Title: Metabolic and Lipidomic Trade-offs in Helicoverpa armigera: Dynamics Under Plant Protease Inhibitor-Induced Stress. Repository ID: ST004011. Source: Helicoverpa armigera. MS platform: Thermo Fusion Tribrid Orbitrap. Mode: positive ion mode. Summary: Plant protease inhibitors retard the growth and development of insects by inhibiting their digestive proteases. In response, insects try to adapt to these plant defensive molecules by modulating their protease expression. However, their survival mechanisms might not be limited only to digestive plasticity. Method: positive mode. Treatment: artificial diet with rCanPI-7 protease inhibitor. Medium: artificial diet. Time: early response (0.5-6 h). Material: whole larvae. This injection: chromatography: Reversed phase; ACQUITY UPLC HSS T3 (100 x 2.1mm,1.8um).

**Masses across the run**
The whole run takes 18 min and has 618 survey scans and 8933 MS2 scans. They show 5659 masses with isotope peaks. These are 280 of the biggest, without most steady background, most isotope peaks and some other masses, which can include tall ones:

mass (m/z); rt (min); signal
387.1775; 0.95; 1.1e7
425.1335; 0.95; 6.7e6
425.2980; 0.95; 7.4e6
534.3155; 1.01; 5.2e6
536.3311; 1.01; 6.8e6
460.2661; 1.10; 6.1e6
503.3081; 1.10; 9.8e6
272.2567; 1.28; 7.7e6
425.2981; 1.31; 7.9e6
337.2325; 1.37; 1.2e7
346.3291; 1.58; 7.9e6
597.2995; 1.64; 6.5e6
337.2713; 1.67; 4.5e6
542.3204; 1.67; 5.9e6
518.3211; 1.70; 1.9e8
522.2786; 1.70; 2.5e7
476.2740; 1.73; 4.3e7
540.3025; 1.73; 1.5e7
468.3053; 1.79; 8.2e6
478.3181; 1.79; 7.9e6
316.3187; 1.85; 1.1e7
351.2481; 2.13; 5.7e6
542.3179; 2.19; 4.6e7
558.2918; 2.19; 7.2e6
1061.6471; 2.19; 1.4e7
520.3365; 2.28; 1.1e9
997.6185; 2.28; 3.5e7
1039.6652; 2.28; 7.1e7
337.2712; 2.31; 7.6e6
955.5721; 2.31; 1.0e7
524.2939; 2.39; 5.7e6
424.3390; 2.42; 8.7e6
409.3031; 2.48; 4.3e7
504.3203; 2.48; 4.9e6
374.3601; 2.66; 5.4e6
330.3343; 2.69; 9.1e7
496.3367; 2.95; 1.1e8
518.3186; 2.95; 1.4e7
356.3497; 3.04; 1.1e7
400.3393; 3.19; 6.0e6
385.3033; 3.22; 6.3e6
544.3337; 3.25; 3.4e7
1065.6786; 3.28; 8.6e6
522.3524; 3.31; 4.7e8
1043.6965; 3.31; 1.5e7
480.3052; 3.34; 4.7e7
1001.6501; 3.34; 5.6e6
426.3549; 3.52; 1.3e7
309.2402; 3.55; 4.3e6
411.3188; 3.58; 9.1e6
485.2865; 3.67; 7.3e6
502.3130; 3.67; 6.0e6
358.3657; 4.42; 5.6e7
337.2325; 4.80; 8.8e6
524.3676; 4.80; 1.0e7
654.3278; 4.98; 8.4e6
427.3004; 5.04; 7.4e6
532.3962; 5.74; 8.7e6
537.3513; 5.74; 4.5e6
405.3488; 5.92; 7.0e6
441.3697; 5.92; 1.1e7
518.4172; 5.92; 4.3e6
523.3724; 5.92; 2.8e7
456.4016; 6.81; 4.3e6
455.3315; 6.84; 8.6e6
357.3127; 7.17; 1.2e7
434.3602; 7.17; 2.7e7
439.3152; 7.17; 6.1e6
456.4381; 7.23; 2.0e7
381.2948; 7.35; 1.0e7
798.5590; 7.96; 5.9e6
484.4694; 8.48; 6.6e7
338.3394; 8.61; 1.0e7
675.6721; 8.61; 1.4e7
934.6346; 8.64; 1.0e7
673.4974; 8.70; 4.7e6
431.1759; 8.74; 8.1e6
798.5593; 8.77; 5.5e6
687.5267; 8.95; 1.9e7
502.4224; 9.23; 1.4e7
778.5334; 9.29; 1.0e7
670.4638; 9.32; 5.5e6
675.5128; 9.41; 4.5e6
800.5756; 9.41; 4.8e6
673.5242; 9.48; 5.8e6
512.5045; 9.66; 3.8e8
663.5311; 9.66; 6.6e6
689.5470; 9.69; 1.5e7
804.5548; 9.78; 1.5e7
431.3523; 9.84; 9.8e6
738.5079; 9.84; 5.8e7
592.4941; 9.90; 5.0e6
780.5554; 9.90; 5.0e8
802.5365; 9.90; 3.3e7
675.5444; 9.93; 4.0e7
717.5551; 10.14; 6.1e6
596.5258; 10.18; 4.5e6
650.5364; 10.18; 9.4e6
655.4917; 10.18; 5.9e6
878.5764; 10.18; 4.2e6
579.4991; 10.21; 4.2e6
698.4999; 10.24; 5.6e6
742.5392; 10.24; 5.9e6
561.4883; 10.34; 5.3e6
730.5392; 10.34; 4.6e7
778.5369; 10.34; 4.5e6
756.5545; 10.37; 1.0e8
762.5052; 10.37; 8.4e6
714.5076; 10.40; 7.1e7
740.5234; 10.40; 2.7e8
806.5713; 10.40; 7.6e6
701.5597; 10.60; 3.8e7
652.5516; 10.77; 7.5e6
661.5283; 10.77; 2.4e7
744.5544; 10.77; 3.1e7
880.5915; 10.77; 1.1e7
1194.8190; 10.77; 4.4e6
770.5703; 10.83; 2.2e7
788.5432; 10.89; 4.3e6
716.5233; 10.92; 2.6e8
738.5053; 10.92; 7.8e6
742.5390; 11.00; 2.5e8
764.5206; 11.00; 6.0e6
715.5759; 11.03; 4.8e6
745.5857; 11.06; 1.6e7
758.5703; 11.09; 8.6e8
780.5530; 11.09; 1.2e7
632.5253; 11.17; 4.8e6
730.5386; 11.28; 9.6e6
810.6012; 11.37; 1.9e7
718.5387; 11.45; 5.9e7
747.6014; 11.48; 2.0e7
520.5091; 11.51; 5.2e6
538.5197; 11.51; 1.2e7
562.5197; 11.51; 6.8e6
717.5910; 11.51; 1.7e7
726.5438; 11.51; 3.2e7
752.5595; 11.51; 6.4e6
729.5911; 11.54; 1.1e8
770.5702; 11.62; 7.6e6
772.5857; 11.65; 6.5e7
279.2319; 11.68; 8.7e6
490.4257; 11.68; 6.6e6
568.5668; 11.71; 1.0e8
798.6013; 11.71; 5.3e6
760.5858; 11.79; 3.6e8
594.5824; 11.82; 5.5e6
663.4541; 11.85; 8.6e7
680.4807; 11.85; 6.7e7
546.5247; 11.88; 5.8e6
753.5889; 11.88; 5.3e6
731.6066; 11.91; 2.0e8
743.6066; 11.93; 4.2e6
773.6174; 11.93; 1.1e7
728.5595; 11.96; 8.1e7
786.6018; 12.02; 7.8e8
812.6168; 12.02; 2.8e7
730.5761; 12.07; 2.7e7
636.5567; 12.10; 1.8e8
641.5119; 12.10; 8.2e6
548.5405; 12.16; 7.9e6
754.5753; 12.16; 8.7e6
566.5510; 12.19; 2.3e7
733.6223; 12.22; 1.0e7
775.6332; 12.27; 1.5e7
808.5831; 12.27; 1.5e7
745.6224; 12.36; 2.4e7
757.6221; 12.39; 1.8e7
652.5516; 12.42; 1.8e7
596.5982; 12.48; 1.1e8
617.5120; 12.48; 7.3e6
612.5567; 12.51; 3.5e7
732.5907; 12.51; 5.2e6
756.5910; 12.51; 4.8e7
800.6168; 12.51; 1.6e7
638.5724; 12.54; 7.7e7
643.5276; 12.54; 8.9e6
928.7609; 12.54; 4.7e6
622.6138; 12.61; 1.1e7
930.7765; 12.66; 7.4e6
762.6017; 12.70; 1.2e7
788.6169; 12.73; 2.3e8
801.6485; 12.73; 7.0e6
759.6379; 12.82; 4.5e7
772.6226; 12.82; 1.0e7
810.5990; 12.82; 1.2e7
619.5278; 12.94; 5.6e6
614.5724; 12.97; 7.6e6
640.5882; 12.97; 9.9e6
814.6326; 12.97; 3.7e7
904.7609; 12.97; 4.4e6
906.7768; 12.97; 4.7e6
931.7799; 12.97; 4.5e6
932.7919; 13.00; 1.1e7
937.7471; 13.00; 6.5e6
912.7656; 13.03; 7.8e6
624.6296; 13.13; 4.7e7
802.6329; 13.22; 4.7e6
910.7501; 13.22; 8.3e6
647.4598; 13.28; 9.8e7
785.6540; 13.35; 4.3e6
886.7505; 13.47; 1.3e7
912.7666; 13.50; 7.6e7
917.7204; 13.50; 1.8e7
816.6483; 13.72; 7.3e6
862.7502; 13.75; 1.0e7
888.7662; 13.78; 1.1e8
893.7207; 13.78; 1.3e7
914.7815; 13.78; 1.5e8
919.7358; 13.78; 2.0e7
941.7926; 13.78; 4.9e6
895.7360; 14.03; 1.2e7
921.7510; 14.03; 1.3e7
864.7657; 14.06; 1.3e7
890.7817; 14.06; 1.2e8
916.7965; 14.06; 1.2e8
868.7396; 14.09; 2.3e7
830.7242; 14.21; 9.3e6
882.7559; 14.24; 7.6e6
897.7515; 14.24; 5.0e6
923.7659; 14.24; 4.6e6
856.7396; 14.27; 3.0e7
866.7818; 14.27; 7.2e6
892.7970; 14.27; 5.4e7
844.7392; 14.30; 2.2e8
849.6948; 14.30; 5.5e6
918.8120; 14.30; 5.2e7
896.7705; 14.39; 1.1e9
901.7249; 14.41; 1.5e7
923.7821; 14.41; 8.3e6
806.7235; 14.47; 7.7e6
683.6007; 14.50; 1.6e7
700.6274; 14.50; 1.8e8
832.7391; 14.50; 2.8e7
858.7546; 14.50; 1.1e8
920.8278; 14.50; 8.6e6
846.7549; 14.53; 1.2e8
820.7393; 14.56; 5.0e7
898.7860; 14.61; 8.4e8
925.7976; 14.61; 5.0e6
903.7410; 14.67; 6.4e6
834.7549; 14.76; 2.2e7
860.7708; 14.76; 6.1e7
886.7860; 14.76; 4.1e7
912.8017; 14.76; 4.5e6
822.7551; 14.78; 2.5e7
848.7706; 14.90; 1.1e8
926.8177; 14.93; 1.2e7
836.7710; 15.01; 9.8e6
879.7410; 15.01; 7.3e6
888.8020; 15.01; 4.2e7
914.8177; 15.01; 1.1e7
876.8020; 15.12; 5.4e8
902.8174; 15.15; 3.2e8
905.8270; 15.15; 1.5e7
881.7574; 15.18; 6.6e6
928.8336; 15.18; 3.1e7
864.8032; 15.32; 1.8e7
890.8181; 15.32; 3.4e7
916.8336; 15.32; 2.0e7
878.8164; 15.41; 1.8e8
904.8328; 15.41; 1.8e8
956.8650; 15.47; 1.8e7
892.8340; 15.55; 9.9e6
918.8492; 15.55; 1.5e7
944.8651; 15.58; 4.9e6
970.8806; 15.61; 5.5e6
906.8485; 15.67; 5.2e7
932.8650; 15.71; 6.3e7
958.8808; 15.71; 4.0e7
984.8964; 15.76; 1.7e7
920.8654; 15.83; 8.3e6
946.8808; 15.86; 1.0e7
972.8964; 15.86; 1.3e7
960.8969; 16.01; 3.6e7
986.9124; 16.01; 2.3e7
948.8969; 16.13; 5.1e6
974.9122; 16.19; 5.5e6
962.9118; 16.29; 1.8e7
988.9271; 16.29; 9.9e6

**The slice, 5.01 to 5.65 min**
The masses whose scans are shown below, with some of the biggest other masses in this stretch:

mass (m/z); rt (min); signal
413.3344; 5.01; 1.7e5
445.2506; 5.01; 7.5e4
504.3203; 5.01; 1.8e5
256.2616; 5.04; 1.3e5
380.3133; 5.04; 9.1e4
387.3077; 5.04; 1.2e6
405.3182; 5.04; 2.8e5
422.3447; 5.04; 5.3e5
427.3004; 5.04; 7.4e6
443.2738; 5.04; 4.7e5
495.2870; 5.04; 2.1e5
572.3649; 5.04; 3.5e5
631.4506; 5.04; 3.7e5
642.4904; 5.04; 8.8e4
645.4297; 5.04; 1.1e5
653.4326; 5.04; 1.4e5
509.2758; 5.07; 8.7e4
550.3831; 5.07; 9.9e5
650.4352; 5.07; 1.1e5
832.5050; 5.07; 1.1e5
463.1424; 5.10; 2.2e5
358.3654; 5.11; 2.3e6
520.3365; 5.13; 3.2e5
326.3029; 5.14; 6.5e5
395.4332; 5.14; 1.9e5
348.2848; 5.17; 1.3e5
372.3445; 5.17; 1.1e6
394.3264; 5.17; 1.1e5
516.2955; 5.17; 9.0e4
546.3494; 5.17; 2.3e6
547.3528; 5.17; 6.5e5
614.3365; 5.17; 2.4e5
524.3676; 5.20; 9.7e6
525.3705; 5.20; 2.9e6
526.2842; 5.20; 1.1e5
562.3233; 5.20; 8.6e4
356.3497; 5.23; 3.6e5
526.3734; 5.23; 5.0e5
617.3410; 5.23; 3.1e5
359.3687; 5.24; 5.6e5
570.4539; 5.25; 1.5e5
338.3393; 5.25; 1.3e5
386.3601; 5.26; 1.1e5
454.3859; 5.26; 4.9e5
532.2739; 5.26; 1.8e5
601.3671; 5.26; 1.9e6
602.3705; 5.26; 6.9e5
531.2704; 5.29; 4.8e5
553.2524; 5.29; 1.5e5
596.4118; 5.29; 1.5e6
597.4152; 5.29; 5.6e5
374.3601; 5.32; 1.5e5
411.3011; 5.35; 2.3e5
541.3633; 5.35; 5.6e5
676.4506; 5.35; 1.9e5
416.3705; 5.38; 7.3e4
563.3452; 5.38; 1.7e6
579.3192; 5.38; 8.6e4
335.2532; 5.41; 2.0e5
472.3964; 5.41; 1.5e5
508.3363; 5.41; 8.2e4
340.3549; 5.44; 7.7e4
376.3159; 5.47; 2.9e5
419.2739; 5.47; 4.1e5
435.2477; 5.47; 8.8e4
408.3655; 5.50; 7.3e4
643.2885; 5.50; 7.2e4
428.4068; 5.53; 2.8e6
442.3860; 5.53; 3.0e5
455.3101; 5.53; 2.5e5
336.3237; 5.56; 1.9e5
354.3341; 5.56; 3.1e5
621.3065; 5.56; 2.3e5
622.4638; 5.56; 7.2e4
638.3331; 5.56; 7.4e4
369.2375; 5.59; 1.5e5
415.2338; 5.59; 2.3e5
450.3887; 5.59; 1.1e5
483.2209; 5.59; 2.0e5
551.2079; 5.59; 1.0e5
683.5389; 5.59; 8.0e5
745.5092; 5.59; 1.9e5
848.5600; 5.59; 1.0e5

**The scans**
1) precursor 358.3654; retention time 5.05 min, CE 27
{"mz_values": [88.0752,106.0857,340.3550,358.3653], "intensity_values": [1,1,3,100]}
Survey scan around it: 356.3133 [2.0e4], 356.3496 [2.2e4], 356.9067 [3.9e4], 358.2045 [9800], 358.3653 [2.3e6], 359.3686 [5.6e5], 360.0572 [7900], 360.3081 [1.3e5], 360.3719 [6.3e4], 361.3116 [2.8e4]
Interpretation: Ion formula C22H48NO2+; adduct and structure open. Confidence 1.00.
Fragment ions: 358.3653: precursor; 340.3550: C22H46NO+ (loss of H2O)

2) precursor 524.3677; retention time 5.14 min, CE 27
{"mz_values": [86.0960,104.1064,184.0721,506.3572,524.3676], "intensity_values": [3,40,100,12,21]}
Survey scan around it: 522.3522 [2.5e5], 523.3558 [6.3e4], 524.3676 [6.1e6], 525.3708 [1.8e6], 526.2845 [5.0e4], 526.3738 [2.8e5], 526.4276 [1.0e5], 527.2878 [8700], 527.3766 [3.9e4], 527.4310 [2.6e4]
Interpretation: Lipid LPC 18:0 (C26H54NO7P, [M+H]+), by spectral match.
Fragment ions: 524.3676: precursor; 506.3572: C26H53NO6P+ (loss of H2O); 184.0721: C5H15NO4P+; 104.1064: C5H14NO+

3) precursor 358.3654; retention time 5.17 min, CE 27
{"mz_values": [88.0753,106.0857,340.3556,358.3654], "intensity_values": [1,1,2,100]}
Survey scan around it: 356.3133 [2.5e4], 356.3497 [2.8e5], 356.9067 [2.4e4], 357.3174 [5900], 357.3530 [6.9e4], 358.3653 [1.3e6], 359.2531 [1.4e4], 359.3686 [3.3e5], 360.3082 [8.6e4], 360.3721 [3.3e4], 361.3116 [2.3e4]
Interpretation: Ion formula C22H48NO2+; adduct and structure open. Confidence 1.00.
Fragment ions: 358.3654: precursor; 340.3556: C22H46NO+ (loss of H2O)

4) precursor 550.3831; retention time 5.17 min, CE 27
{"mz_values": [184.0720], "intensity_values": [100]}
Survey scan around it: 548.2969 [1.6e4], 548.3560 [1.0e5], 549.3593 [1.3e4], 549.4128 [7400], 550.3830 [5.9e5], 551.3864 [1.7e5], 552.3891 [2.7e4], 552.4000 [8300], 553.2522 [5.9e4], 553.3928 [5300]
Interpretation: Lipid LPC 20:1 (C28H56NO7P, [M+H]+); chains and positions are not fixed. Confidence 0.92.
Fragment ions: 184.0720: C5H15NO4P+

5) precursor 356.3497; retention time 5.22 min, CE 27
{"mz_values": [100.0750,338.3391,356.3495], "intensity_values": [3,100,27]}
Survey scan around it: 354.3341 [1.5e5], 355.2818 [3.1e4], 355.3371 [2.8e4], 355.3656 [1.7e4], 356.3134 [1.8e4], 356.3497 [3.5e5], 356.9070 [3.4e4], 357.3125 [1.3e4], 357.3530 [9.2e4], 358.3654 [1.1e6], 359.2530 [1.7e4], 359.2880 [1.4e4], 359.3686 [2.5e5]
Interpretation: Best ion formula, uncertain: C22H46NO2+. Confidence 0.64.
Fragment ions: 356.3495: precursor; 338.3391: C22H44NO+ (loss of H2O)

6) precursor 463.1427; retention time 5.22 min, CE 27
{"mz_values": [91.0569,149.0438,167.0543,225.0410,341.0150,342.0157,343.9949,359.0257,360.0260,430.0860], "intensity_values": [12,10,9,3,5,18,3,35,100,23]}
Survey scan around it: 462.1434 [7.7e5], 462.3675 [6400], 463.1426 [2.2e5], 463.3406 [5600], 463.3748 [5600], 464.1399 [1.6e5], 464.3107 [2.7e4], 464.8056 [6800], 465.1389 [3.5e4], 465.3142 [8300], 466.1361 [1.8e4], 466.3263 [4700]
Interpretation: Likely siloxane background ion. A better scan would help confirm this. Confidence 0.93.

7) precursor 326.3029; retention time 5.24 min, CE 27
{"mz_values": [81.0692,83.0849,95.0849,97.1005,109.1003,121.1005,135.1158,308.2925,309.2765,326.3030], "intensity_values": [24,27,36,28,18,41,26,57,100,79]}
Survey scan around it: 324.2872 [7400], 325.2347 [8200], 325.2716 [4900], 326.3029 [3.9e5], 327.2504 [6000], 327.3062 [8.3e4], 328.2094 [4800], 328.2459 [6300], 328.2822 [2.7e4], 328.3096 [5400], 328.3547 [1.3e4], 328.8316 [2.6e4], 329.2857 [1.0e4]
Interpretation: A weak lead: NAE 18:1, C20H39NO2, [M+H]+. Confidence 0.52.
Fragment ions: 326.3030: precursor; 309.2765: C20H37O2+ (loss of NH3); 308.2925: C20H38NO+ (loss of H2O); 135.1158: C10H15+; 121.1005: C9H13+; 109.1003: C8H13+; 97.1005: C7H13+; 95.0849: C7H11+; 83.0849: C6H11+; 81.0692: C6H9+

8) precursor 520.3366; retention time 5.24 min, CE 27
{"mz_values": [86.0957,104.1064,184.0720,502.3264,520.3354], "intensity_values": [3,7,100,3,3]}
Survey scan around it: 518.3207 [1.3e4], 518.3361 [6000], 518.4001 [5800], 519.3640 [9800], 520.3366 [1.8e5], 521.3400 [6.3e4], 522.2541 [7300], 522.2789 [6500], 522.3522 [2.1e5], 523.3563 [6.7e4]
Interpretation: A weak lead: LPC 18:2, C26H50NO7P, [M+H]+. Confidence 0.66.
Fragment ions: 520.3354: precursor; 184.0720: C5H15NO4P+; 104.1064: C5H14NO+

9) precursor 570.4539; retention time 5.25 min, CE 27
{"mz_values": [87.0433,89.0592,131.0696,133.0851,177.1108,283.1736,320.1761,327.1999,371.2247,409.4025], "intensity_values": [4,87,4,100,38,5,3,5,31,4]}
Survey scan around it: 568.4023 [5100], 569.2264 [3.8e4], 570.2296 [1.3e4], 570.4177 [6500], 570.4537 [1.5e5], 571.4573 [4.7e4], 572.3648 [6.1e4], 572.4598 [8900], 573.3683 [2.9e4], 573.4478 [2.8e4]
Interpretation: Ion C29H64NO9+, likely [M+NH4]+ of C29H60O9; structure open. Confidence 0.95.
Fragment ions: 409.4025: C27H53O2+; 371.2247: C16H35O9+; 327.1999: C14H31O8+; 283.1736: C12H27O7+; 177.1108: C8H17O4+; 133.0851: C6H13O3+; 89.0592: C4H9O2+; 87.0433: C4H7O2+
Chance of each structure for C29H60O9 [M+NH4]+: CCCCCCCCCCCC(C)OCCOCCOCCOCCOCCOCCOCCOCCO, p=0.26; CCCCCCCCCCCCCOCCOCCOCCOCCOCCOCCOCCOCCO, p=0.14; CCCCCCCCCCC(CC)OCCOCCOCCOCCOCCOCCOCCOCCO (in silico), p=0.04; CCCCCCC(CCCCCC)OCCOCCOCCOCCOCCOCCOCCOCCO (in silico), p=0.03; not listed, p=0.53

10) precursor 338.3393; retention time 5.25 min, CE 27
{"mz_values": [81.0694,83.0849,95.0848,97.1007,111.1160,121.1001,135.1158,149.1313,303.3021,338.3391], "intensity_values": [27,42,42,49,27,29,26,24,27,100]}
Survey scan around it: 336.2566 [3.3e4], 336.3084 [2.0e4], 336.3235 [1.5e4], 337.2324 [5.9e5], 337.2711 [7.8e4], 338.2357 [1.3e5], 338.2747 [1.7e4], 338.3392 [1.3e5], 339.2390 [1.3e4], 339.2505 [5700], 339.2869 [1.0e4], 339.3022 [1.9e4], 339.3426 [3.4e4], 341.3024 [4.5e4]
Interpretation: Ion formula C22H44NO+; adduct and structure open. Confidence 1.00. Class: Fatty Acyls.
Fragment ions: 338.3391: precursor; 303.3021: C22H39+ (loss of H2O + NH3); 149.1313: C11H17+; 135.1158: C10H15+; 121.1001: C9H13+; 111.1160: C8H15+; 97.1007: C7H13+; 95.0848: C7H11+; 83.0849: C6H11+; 81.0694: C6H9+

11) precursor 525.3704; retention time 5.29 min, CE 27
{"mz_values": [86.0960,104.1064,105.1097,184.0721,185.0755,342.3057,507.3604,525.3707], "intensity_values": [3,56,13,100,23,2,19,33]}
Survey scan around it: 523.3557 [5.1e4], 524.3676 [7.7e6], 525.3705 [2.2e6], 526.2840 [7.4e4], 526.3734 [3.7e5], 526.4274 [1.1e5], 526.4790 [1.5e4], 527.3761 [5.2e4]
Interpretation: Ion formula C26H55NO7P+; adduct and structure open. What was isolated is the M+1 isotope of that ion. Confidence 0.95.

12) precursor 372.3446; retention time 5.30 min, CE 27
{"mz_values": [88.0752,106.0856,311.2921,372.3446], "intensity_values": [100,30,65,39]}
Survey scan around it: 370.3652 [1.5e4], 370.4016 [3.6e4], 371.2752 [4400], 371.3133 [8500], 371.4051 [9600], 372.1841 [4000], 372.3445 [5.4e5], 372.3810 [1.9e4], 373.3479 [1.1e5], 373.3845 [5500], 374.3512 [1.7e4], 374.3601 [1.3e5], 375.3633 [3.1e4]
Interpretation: Ion C22H46NO3+, likely [M+H]+ of C22H45NO3; structure open. Confidence 1.00.
Fragment ions: 372.3446: precursor; 311.2921: C20H39O2+ (loss of C2H7NO); 106.0856: C4H12NO2+; 88.0752: C4H10NO+
Chance of each structure for C22H45NO3 [M+H]+: 2-(2-hydroxyethylamino)ethyl octadecanoate, CCCCCCCCCCCCCCCCCC(=O)OCCNCCO, p=0.19; N,N-bis(2-hydroxyethyl)octadecanamide, CCCCCCCCCCCCCCCCCC(=O)N(CCO)CCO, p=0.16; not listed, p=0.65

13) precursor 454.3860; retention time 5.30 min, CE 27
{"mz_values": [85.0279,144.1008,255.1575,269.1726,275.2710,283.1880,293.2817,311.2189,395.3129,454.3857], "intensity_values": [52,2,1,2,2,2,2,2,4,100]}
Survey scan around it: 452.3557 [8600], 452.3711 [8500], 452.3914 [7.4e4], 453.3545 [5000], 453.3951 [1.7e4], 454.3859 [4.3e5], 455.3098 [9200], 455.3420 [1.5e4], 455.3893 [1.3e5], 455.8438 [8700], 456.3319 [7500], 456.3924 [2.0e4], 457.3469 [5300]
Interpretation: A weak lead: CAR 20:1, C27H52NO4, [M]+. Confidence 0.61.
Fragment ions: 454.3857: precursor; 395.3129: C24H43O4+ (loss of C3H9N); 293.2817: C20H37O+; 144.1008: C7H14NO2+; 85.0279: C4H5O2+

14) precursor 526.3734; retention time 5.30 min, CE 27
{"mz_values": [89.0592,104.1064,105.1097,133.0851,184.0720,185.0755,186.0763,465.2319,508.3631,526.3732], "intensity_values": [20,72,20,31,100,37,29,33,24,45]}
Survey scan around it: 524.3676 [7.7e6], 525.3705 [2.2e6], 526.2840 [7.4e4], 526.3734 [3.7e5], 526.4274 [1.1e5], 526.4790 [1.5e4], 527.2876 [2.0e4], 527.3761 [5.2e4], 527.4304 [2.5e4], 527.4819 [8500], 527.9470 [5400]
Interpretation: Fragments with one fitting formula: 104.1064 C5H14NO+, 89.0592 C4H9O2+.

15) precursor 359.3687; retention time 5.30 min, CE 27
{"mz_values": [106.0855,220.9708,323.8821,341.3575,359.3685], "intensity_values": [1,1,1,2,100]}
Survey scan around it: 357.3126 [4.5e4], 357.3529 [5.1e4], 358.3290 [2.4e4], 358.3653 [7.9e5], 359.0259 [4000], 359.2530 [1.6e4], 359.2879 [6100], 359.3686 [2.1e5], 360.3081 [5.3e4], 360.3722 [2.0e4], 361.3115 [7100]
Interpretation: Best ion formula, uncertain: C22H48NO2+. What was isolated is the M+1 isotope of that ion.

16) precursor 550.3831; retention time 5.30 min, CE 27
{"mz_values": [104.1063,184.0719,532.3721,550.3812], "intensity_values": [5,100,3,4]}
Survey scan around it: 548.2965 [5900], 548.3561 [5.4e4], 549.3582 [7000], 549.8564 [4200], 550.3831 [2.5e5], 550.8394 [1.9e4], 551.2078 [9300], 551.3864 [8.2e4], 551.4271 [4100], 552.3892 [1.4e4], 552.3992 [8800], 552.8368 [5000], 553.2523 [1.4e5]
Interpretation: Lipid LPC 20:1 (C28H56NO7P, [M+H]+); chains and positions are not fixed. Confidence 0.94.
Fragment ions: 550.3812: precursor; 184.0719: C5H15NO4P+; 104.1063: C5H14NO+

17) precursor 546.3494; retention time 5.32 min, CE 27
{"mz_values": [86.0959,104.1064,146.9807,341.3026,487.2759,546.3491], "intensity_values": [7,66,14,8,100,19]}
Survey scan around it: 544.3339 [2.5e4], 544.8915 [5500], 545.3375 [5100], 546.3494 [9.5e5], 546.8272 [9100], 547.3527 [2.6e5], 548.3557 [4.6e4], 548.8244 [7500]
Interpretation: Comes out with scan 2, and together they fit one molecule, C26H54NO7P, as [M+H]+ there and [M+Na]+ here. [M+Na]+ of LPC 18:0, C26H54NO7P; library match, given at the level the spectrum supports.
Fragment ions: 546.3491: precursor; 487.2759: C23H45NaO7P+ (loss of C3H9N); 341.3026: C21H41O3+; 146.9807: C2H5NaO4P+; 104.1064: C5H14NO+

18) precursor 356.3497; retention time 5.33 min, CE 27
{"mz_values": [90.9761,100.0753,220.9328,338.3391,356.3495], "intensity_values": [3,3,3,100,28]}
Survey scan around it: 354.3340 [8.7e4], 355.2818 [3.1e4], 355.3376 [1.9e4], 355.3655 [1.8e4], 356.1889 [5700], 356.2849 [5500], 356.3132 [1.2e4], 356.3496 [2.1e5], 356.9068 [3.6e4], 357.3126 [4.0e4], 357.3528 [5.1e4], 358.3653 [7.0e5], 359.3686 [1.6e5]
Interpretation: Ion formula C22H46NO2+; adduct and structure open. A better scan would help confirm this. Confidence 0.97.
Fragment ions: 356.3495: precursor; 338.3391: C22H44NO+ (loss of H2O)

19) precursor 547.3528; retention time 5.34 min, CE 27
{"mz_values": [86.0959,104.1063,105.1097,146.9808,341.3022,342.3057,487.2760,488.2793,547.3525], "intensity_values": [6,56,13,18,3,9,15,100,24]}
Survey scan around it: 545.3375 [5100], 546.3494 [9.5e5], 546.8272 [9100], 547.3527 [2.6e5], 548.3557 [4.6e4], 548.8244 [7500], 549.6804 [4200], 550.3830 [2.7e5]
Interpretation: Best ion formula, uncertain: C26H54NNaO7P+. What was isolated is the M+1 isotope of that ion.

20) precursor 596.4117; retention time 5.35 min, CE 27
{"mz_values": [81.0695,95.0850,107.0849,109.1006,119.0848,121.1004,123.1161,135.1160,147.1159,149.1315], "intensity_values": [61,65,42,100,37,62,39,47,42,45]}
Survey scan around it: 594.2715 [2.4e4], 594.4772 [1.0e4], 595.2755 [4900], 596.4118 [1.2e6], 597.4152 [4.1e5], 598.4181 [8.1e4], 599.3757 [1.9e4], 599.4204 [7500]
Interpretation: Best ion formula, uncertain: C33H58NO8+. Confidence 0.67.
Fragment ions: 149.1315: C11H17+; 147.1159: C11H15+; 135.1160: C10H15+; 123.1161: C9H15+; 121.1004: C9H13+; 119.0848: C9H11+; 109.1006: C8H13+; 107.0849: C8H11+; 95.0850: C7H11+; 81.0695: C6H9+

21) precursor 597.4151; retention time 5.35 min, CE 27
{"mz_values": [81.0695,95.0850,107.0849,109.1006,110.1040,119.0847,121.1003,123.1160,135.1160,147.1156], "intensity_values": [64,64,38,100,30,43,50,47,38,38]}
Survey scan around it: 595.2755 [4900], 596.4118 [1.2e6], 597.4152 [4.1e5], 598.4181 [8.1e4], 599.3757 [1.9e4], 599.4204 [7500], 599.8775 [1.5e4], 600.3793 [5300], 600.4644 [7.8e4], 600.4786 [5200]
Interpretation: Candidate ion formulas, none certain: C37H57O6+ 0.57. If right, neutral C37H56O6, [M+H]+. If C37H57O6+: assigned product ions: 147.1156 C11H15+, 135.1160 C10H15+, 123.1160 C9H15+, 121.1003 C9H13+, 119.0847 C9H11+, 109.1006 C8H13+, 107.0849 C8H11+, 95.0850 C7H11+, 81.0695 C6H9+.

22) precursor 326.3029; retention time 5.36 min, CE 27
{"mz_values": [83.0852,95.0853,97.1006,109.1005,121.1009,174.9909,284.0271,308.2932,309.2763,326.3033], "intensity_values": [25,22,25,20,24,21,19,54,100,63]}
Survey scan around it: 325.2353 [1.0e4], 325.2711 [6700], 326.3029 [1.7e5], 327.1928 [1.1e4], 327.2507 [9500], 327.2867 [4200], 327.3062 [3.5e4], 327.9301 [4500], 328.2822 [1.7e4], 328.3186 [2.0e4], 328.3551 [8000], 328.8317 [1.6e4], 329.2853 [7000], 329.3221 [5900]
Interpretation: Lipid NAE 18:1 (C20H39NO2, [M+H]+); chains and positions are not fixed. Confidence 0.93.
Fragment ions: 326.3033: precursor; 309.2763: C20H37O2+ (loss of NH3); 308.2932: C20H38NO+ (loss of H2O); 121.1009: C9H13+; 109.1005: C8H13+; 97.1006: C7H13+; 95.0853: C7H11+; 83.0852: C6H11+

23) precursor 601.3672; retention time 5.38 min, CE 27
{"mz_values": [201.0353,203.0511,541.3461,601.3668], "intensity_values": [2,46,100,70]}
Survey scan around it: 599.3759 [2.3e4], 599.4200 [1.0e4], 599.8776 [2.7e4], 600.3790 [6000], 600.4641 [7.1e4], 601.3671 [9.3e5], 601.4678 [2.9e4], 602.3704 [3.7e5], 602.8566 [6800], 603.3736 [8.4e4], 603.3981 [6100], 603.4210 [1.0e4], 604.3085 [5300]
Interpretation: Elutes with scan 20, and together they fit one molecule, C33H54O8, as [M+NH4]+ there and [M+Na]+ here. The ion is then C33H54NaO8+.
Fragment ions: 601.3668: precursor; 541.3461: C31H50NaO6+ (loss of C2H4O2); 203.0511: C6H12NaO6+

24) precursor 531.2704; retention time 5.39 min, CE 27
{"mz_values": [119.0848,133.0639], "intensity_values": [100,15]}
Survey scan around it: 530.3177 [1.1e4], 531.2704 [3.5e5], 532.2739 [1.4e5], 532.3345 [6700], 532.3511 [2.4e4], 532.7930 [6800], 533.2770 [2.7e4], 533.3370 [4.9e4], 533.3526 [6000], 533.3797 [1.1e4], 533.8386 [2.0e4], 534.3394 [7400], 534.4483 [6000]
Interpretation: Candidate ion formulas, none certain: C26H44O9P+ 0.23; C28H39N2O8+ 0.10. Fragments with one fitting formula: 119.0848 C9H11+.

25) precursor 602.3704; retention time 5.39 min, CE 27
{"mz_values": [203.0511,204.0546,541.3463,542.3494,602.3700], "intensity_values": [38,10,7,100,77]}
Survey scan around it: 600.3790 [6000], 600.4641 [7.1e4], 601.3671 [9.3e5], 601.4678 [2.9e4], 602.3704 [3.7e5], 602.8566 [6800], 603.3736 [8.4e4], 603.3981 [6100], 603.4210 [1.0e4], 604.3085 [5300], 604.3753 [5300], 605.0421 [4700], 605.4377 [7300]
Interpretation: Best ion formula, uncertain: C33H54NaO8+. What was isolated is the M+1 isotope of that ion.

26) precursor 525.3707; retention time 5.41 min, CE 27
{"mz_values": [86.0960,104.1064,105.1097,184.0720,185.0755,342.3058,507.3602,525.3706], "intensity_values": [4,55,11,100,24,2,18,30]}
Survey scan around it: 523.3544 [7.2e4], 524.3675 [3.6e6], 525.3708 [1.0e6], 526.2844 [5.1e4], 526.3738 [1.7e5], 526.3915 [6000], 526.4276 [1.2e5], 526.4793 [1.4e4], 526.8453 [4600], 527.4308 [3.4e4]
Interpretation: Ion formula C26H55NO7P+; adduct and structure open. What was isolated is the M+1 isotope of that ion. Confidence 0.95.

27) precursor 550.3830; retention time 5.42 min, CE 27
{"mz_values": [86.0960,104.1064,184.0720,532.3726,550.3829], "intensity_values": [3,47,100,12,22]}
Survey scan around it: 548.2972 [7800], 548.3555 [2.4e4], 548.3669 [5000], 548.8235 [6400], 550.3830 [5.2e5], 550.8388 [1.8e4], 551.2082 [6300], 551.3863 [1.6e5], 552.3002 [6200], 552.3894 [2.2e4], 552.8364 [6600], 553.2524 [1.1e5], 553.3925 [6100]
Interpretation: A weak lead: LPC 20:1, C28H56NO7P, [M+H]+. Confidence 0.55.
Fragment ions: 550.3829: precursor; 532.3726: C28H55NO6P+ (loss of H2O); 184.0720: C5H15NO4P+; 104.1064: C5H14NO+

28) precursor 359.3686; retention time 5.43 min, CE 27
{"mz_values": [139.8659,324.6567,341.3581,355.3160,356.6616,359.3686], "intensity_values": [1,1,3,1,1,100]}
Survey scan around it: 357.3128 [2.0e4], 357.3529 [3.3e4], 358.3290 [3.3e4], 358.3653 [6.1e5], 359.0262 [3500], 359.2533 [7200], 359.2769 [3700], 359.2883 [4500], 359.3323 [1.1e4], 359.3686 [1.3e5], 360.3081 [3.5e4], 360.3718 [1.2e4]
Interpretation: Best ion formula, uncertain: C22H48NO2+. What was isolated is the M+1 isotope of that ion.

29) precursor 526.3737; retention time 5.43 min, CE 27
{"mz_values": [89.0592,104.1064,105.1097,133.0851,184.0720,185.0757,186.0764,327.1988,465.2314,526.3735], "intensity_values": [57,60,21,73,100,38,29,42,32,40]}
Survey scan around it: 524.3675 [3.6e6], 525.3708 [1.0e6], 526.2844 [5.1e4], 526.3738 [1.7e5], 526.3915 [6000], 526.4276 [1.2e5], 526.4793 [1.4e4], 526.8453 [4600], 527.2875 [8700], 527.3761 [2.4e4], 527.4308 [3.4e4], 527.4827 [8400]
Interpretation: Fragments with one fitting formula: 104.1064 C5H14NO+, 89.0592 C4H9O2+. The spectrum may be mixed.

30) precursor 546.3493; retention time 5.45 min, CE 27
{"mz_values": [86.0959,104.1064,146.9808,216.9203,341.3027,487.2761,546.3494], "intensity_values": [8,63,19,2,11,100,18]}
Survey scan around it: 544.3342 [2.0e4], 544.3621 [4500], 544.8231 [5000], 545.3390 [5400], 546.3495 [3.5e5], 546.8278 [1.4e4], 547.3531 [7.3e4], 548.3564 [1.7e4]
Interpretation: This mass peaks at the same time as that of scan 2, and the two masses fit one molecule, C26H54NO7P, as [M+H]+ there and [M+Na]+ here. Probably LPC 18:0, C26H54NO7P, as [M+Na]+. Confidence 0.70.
Fragment ions: 546.3494: precursor; 487.2761: C23H45NaO7P+ (loss of C3H9N); 341.3027: C21H41O3+; 146.9808: C2H5NaO4P+; 104.1064: C5H14NO+; 86.0959: C5H12N+

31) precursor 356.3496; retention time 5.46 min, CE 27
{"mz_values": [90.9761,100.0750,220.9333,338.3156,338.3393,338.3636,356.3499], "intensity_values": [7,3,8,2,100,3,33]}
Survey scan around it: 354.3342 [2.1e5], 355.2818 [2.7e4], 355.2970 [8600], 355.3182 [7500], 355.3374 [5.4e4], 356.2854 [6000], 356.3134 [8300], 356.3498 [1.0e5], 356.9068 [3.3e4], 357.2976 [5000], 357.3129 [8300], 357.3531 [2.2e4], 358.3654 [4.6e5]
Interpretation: Ion formula C22H46NO2+; adduct and structure open. A better scan would help confirm this. Confidence 0.97.
Fragment ions: 356.3499: precursor; 338.3393: C22H44NO+ (loss of H2O)

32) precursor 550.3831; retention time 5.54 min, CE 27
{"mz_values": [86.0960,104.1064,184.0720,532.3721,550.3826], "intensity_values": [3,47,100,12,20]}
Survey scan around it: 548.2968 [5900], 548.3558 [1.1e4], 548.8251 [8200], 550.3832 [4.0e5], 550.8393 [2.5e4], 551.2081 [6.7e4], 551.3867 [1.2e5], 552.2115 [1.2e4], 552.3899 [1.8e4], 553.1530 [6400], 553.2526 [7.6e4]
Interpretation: A weak lead: LPC 20:1, C28H56NO7P, [M+H]+. Confidence 0.55.
Fragment ions: 550.3826: precursor; 532.3721: C28H55NO6P+ (loss of H2O); 184.0720: C5H15NO4P+; 104.1064: C5H14NO+

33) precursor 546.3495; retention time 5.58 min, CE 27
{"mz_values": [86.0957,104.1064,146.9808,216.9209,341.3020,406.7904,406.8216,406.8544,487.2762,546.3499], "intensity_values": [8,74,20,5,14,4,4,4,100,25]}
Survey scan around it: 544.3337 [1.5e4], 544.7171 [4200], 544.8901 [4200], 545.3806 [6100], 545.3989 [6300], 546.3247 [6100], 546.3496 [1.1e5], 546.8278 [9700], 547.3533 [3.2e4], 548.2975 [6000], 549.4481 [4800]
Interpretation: This mass peaks at the same time as that of scan 2, and together they fit one molecule, C26H54NO7P, as [M+H]+ there and [M+Na]+ here. A weak lead: LPC 18:0, C26H54NO7P, [M+Na]+. Confidence 0.69.
Fragment ions: 546.3499: precursor; 487.2762: C23H45NaO7P+ (loss of C3H9N); 341.3020: C21H41O3+; 146.9808: C2H5NaO4P+; 104.1064: C5H14NO+; 86.0957: C5H12N+

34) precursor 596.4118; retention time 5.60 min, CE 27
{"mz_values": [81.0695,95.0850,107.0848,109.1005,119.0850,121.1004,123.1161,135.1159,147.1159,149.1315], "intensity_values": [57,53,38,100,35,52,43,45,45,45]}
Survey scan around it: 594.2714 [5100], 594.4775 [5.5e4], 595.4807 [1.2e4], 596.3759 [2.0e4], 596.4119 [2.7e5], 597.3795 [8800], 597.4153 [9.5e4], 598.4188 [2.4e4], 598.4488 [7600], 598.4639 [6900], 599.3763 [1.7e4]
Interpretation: This mass peaks at the same time as that of scan 23, and together they fit one molecule, C33H54O8, as [M+Na]+ there and [M+NH4]+ here. The ion is then C33H58NO8+.
Fragment ions: 149.1315: C11H17+; 147.1159: C11H15+; 135.1159: C10H15+; 123.1161: C9H15+; 121.1004: C9H13+; 119.0850: C9H11+; 109.1005: C8H13+; 107.0848: C8H11+; 95.0850: C7H11+; 81.0695: C6H9+

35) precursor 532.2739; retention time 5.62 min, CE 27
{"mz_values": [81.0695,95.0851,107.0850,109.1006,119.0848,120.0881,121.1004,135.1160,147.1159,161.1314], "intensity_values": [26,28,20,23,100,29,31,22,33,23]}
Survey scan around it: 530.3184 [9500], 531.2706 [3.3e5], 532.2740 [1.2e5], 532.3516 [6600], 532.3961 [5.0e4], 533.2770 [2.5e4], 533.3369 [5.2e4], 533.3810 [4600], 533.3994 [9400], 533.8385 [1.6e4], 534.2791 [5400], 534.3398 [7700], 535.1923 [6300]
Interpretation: Candidate ion formulas, none certain: C25H42NO11+ 0.33. Fragments with one fitting formula: 161.1314 C12H17+, 147.1159 C11H15+, 135.1160 C10H15+, 121.1004 C9H13+, 119.0848 C9H11+, 109.1006 C8H13+, 107.0850 C8H11+, 95.0851 C7H11+, 81.0695 C6H9+.

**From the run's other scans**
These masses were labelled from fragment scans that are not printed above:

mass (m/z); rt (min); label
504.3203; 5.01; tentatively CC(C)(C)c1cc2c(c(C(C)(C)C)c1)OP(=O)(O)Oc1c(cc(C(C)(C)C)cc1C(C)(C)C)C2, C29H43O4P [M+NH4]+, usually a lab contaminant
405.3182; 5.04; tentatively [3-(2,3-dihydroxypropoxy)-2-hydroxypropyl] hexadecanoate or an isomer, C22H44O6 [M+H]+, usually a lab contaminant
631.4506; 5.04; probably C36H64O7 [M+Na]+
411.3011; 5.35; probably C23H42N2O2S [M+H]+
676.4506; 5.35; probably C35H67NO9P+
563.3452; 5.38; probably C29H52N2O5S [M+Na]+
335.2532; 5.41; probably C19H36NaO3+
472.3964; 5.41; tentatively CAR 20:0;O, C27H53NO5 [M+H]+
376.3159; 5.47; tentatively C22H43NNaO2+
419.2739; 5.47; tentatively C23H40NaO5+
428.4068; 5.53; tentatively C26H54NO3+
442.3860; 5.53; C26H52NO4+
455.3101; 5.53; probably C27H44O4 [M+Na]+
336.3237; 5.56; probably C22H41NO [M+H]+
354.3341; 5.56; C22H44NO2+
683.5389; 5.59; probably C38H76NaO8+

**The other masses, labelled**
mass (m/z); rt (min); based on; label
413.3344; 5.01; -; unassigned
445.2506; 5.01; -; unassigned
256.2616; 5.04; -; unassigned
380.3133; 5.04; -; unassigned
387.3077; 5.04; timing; probably [M+H-H2O]+ of the molecule that gives 405.3182 (C22H44O6), usually a lab contaminant
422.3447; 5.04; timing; probably [M+NH4]+ of the molecule that gives 405.3182 (C22H44O6), usually a lab contaminant
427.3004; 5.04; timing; probably [M+Na]+ of the molecule that gives 405.3182 (C22H44O6), usually a lab contaminant
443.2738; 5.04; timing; probably [M+K]+ of the molecule that gives 405.3182 (C22H44O6), usually a lab contaminant
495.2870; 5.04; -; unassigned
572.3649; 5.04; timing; probably [M+Na]+ of the molecule that gives 550.3831 (LPC 20:1)
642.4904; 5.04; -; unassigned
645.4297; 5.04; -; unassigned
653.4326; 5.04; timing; probably [M+2Na-H]+ of the molecule that gives 631.4506 (C36H64O7)
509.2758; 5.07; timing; probably [M+Na]+ of the molecule that gives 504.3203 (C29H43O4P), usually a lab contaminant
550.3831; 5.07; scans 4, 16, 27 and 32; LPC 20:1, C28H56NO7P [M+H]+
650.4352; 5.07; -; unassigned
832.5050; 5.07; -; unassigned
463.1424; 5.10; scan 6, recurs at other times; probably a siloxane background ion (perhaps background, or a peak's tail)
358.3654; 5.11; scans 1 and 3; C22H48NO2+
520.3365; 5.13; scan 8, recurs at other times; tentatively LPC 18:2, C26H50NO7P [M+H]+ (perhaps background, or a peak's tail)
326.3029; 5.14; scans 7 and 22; NAE 18:1, C20H39NO2 [M+H]+
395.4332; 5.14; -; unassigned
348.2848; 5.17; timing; probably [M+Na]+ of the molecule that gives 326.3029 (NAE 18:1)
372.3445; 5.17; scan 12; probably C22H45NO3 [M+H]+
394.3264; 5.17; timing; probably [M+Na]+ of the molecule that gives 372.3445 (C22H45NO3)
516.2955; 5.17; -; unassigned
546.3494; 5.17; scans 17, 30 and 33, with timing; probably [M+Na]+ of the molecule that gives 524.3676 (putatively LPC 18:0)
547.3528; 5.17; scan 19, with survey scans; probably an isotope peak of 546.3494
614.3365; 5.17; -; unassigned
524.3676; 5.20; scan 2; putatively LPC 18:0, C26H54NO7P [M+H]+
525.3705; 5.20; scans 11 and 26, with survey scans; probably an isotope peak of 524.3676
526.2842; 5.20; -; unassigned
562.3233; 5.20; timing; probably [M+K]+ of the molecule that gives 524.3676 (putatively LPC 18:0)
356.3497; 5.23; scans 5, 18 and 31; tentatively C22H46NO2+
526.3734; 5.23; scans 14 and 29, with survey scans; probably an isotope peak of 524.3676
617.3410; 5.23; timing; probably [M+K]+ of the molecule that gives 601.3671 (C33H54O8)
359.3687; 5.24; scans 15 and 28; perhaps an isotope peak of C22H48NO2+
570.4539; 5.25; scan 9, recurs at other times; probably C29H60O9 [M+NH4]+ (perhaps background, or a peak's tail)
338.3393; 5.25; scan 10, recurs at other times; C22H44NO+ (perhaps background, or a peak's tail)
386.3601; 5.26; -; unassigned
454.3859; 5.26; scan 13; tentatively CAR 20:1, C27H52NO4 [M]+
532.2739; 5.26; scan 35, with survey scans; probably an isotope peak of 531.2704
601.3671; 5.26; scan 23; probably C33H54O8 [M+Na]+
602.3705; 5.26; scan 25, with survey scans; probably an isotope peak of 601.3671
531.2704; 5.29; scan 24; unassigned
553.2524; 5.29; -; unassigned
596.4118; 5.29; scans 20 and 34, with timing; probably [M+NH4]+ of the molecule that gives 601.3671 (C33H54O8)
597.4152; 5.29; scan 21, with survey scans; probably an isotope peak of 596.4118
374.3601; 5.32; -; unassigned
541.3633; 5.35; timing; probably [M+H]+ of the molecule that gives 563.3452 (C29H52N2O5S)
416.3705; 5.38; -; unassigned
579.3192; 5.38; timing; probably [M+K]+ of the molecule that gives 563.3452 (C29H52N2O5S)
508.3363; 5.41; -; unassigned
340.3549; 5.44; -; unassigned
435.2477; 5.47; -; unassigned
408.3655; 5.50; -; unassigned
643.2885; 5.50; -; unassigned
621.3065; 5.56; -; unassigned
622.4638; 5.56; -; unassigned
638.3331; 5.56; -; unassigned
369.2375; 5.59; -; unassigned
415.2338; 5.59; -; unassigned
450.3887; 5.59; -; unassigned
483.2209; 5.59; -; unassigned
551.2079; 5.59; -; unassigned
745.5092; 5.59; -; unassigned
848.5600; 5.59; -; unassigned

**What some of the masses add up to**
- At 5.01 min, 2 masses probably come from one molecule, tentatively CC(C)(C)c1cc2c(c(C(C)(C)C)c1)OP(=O)(O)Oc1c(cc(C(C)(C)C)cc1C(C)(C)C)C2 (C29H43O4P), usually a lab contaminant: 504.3203 [M+NH4]+ and 509.2758 [M+Na]+.
- At 5.04 min, 5 masses probably come from one molecule, tentatively [3-(2,3-dihydroxypropoxy)-2-hydroxypropyl] hexadecanoate or an isomer (C22H44O6), usually a lab contaminant: 405.3182 [M+H]+, 427.3004 [M+Na]+, 422.3447 [M+NH4]+, 443.2738 [M+K]+ and 387.3077 [M+H-H2O]+.
- At 5.04 min, 2 masses probably come from one molecule, C36H64O7: 631.4506 [M+Na]+ and 653.4326 [M+2Na-H]+.
- At 5.07 min, 2 masses probably come from one molecule, LPC 20:1 (C28H56NO7P): 550.3831 [M+H]+ and 572.3649 [M+Na]+.
- At 5.14 min, 2 masses probably come from one molecule, NAE 18:1 (C20H39NO2): 326.3029 [M+H]+ and 348.2848 [M+Na]+.
- At 5.17 min, 2 masses probably come from one molecule, C22H45NO3: 372.3445 [M+H]+ and 394.3264 [M+Na]+.
- At 5.20 min, 3 masses probably come from one molecule, putatively LPC 18:0 (C26H54NO7P): 524.3676 [M+H]+, 546.3494 [M+Na]+ and 562.3233 [M+K]+.
- At 5.26 min, 3 masses probably come from one molecule, C33H54O8: 601.3671 [M+Na]+, 596.4118 [M+NH4]+ and 617.3410 [M+K]+.
- At 5.38 min, 3 masses probably come from one molecule, C29H52N2O5S: 563.3452 [M+Na]+, 541.3633 [M+H]+ and 579.3192 [M+K]+.